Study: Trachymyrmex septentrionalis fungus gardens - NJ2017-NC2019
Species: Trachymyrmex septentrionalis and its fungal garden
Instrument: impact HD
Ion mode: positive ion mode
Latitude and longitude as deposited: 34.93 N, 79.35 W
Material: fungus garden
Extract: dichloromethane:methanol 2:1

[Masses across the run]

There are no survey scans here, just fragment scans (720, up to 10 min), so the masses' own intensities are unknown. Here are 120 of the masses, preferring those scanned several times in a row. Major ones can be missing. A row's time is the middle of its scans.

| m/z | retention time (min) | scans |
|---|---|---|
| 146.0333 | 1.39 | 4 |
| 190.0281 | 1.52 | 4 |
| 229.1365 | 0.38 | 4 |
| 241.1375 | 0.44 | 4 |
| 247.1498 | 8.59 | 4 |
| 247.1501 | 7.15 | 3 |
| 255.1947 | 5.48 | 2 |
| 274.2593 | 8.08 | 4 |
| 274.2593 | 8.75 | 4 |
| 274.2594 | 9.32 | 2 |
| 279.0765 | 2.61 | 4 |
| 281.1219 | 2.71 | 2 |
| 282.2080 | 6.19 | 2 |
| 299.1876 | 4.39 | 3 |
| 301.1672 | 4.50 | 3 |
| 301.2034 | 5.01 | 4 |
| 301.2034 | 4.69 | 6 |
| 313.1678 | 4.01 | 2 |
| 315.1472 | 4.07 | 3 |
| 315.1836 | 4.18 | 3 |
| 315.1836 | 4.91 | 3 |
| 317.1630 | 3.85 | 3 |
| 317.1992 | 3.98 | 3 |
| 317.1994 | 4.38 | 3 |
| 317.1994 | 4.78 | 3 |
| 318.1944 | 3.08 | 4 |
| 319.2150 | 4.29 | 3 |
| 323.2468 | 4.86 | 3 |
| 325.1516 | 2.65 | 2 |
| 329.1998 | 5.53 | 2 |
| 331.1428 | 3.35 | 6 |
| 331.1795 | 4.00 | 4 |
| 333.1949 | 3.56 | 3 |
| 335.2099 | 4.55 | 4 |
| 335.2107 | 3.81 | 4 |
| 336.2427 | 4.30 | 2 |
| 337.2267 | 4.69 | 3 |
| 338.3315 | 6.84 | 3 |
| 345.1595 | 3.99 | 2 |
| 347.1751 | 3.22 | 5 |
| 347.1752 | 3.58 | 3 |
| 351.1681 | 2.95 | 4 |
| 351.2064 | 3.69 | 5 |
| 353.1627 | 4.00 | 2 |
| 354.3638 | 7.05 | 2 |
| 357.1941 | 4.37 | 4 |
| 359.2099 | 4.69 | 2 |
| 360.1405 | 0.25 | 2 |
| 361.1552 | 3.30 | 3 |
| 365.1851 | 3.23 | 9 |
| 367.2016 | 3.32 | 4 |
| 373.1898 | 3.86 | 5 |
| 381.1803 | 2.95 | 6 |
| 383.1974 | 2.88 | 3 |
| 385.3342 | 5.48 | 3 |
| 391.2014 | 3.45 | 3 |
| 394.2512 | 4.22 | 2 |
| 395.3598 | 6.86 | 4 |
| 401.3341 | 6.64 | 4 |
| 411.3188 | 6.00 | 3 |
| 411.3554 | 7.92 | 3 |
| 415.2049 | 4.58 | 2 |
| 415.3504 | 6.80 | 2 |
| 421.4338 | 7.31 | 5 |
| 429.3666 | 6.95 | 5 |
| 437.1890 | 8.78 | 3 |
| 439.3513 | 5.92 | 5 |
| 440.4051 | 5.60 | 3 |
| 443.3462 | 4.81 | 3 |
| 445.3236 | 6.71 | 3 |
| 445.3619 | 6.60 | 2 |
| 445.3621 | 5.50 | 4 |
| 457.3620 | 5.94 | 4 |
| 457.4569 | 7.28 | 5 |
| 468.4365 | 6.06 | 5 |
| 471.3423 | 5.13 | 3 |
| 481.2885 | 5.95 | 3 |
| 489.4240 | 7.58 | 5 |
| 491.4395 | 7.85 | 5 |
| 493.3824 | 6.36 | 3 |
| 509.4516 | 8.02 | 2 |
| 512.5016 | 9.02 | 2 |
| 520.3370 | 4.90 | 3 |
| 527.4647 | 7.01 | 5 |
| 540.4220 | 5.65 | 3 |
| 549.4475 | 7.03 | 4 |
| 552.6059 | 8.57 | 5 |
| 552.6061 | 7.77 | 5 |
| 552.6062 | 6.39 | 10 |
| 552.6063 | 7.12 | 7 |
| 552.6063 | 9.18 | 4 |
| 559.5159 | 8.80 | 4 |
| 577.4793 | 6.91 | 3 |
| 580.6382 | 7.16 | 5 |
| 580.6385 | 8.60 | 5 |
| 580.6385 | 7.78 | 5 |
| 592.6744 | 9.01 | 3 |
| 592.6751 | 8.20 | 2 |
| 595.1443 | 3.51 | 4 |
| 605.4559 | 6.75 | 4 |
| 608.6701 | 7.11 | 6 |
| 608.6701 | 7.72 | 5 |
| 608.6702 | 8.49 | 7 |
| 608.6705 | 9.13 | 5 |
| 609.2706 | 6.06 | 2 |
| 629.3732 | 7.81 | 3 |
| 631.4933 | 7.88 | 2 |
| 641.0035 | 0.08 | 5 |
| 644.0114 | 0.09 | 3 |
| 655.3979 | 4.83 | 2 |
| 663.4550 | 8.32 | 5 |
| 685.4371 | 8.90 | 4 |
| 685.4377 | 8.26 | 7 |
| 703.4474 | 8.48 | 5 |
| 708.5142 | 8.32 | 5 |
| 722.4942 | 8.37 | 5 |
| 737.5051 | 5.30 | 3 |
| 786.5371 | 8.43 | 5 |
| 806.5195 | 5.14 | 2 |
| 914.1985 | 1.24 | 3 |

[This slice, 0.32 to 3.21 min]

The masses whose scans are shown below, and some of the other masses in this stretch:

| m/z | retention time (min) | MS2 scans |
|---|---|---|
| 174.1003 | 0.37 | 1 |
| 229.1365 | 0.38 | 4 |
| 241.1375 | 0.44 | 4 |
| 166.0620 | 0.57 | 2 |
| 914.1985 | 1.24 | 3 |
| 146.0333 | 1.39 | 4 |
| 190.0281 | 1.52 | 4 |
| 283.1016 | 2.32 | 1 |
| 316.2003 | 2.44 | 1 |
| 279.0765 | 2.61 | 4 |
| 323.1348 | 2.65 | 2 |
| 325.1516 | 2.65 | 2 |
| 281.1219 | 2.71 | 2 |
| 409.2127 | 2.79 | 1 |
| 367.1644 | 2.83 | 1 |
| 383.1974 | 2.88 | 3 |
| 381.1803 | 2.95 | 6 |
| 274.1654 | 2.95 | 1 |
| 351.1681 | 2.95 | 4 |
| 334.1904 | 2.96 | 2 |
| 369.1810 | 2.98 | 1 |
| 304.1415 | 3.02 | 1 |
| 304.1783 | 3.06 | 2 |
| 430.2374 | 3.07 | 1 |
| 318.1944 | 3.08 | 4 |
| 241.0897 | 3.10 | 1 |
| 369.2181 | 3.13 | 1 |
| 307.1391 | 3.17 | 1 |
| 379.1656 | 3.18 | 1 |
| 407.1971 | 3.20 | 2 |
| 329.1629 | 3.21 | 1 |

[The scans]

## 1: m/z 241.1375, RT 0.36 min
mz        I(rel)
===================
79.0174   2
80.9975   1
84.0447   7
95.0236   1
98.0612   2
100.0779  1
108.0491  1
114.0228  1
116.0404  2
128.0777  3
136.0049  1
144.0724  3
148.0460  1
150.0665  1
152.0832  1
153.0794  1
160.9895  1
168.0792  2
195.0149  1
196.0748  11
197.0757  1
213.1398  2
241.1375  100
Small ions: 95.0236 C4H3N2O+, 84.0447 C4H6NO+, 79.0174 C5H3O+.

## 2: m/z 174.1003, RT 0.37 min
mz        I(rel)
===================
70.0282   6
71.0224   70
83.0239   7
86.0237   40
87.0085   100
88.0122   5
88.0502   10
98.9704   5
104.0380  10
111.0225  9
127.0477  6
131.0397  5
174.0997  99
Small ions: 83.0239 C3H3N2O+.

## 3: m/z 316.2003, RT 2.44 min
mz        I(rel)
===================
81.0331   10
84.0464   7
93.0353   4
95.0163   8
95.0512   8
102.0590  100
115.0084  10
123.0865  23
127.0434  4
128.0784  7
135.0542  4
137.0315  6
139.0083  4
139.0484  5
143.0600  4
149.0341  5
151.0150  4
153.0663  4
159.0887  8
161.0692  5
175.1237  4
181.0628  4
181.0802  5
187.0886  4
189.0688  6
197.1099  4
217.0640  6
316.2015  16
Small ions: 149.0341 C7H5N2O2+, 81.0331 C5H5O+.

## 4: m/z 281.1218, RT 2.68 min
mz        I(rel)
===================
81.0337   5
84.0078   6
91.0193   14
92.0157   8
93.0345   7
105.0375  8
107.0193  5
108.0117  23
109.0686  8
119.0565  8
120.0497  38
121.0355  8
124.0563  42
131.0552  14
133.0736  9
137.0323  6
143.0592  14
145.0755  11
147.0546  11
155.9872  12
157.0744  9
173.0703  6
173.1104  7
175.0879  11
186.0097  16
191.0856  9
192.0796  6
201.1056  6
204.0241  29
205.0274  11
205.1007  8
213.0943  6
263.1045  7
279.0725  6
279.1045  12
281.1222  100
Small ions: 84.0078 C3H2NO2+, 81.0337 C5H5O+.

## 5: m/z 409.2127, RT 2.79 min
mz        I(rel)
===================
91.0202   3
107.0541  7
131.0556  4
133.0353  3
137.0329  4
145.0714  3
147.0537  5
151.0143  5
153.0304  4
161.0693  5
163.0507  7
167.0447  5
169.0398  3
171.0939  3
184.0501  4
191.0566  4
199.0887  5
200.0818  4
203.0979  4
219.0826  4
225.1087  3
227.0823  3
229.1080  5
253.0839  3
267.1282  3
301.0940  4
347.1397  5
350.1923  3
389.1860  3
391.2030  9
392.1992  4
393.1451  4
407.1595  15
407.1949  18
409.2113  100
Best ion formula, uncertain: C24H29N2O4+. A better scan would help confirm this.

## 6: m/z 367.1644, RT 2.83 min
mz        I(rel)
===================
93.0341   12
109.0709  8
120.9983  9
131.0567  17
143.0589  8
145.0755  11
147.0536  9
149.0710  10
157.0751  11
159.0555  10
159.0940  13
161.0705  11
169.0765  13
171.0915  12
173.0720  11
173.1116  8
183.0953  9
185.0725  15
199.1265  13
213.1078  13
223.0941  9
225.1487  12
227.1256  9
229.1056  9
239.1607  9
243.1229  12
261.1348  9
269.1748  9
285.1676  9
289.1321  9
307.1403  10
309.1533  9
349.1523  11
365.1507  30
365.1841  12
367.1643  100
Best ion formula, uncertain: C21H23N2O4+. A better scan would help confirm this.

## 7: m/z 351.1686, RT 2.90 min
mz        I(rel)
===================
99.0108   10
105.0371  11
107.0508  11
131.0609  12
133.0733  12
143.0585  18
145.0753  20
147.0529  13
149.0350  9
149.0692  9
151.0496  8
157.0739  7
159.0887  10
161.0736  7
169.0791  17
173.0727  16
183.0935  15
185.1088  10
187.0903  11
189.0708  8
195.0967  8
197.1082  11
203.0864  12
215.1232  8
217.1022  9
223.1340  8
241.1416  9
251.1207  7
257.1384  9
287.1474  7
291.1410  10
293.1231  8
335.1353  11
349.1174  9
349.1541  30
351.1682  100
Best ion formula, uncertain: C19H24N2NaO3+.

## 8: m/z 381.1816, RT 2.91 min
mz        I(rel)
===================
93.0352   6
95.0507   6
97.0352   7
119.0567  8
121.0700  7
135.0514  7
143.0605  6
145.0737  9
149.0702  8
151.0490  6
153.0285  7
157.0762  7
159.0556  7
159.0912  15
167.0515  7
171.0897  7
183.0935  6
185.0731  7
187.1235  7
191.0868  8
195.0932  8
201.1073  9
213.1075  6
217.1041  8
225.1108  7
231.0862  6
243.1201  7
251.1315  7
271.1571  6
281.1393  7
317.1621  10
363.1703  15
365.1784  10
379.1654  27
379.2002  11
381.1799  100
Ion C22H25N2O4+, likely [M+H]+ of C22H24N2O4; structure open.

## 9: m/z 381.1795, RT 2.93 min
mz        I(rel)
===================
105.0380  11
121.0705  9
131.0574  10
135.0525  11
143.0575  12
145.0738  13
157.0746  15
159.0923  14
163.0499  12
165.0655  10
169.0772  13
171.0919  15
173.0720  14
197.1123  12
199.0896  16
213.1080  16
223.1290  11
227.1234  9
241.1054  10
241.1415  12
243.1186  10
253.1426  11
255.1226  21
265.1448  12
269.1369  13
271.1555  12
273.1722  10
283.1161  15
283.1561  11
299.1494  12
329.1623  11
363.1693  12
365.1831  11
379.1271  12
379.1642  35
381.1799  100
Losses from the precursor: H2O to 363.1693. Small ions: 171.0919 C11H11N2+, 165.0655 C8H9N2O2+, 163.0499 C8H7N2O2+.

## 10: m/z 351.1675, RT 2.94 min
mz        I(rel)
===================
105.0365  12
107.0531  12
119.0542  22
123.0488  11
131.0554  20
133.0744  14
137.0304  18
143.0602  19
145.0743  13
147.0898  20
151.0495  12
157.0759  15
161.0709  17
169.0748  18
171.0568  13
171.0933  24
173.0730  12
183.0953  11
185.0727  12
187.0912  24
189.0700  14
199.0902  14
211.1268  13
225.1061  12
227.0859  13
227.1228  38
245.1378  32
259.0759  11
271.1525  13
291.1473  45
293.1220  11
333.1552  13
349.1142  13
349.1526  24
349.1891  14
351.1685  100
Losses from the precursor: H2O to 333.1552. Small ions: 157.0759 C10H9N2+, 143.0602 C9H7N2+.

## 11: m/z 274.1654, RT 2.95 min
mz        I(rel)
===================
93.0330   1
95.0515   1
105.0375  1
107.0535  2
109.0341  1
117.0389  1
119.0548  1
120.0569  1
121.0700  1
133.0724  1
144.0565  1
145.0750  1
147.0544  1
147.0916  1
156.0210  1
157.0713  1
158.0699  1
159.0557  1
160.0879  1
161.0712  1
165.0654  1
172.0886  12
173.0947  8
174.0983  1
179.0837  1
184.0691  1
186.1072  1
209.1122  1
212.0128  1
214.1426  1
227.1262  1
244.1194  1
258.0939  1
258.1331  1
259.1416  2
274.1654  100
No confident match or formula.

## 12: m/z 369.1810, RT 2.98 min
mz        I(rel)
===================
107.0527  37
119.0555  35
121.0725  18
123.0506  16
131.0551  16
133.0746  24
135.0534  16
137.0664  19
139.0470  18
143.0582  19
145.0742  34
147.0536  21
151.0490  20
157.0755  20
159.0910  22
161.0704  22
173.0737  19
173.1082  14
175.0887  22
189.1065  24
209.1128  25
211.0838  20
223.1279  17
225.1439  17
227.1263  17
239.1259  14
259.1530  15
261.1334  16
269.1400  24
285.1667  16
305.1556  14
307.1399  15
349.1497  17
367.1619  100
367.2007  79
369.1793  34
Best ion formula, uncertain: C21H25N2O4+. A better scan would help confirm this.

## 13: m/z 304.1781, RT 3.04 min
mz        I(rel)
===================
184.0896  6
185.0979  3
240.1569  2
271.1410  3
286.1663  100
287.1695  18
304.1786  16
Losses from the precursor: H2O to 286.1663.

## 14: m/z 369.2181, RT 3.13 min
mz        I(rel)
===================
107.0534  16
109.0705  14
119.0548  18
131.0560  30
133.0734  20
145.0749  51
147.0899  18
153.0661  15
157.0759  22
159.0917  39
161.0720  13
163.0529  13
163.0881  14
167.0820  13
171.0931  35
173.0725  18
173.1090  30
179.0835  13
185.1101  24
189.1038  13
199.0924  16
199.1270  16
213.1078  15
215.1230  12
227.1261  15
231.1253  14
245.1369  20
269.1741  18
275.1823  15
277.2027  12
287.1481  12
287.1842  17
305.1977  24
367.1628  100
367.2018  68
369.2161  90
Small ions: 167.0820 C8H11N2O2+, 157.0759 C10H9N2+, 153.0661 C7H9N2O2+.

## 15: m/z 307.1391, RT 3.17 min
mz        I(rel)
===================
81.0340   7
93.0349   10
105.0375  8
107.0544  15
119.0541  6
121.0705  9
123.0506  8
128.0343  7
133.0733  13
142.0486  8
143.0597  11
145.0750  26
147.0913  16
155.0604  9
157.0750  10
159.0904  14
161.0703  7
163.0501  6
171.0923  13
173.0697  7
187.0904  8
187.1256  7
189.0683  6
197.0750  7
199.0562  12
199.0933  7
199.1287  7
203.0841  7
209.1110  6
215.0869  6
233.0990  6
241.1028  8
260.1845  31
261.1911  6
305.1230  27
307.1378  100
Small ions: 128.0343 C5H6NO3+, 81.0340 C5H5O+.

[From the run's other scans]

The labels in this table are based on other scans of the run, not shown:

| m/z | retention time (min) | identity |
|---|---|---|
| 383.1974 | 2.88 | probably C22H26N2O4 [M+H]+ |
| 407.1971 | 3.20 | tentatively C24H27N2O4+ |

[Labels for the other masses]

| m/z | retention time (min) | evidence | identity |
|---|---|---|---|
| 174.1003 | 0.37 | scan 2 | no label |
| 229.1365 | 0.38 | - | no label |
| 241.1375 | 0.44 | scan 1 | no label |
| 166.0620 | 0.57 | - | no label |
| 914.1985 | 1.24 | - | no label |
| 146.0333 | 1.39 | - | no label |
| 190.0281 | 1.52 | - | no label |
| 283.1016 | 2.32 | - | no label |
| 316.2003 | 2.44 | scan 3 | no label |
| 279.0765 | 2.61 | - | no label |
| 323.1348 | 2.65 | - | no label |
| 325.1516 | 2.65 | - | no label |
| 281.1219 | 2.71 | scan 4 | no label |
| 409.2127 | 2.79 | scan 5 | tentatively C24H29N2O4+ |
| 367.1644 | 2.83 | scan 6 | tentatively C21H23N2O4+ |
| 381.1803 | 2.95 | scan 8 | probably C22H24N2O4 [M+H]+ |
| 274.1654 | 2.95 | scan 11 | no label |
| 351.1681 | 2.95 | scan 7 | tentatively C19H24N2NaO3+ |
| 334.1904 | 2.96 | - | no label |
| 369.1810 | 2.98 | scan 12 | tentatively C21H25N2O4+ |
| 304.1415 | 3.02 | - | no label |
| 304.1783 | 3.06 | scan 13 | no label |
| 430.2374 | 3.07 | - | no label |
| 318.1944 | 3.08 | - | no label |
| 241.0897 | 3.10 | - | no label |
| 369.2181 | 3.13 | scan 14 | no label |
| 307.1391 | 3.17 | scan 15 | no label |
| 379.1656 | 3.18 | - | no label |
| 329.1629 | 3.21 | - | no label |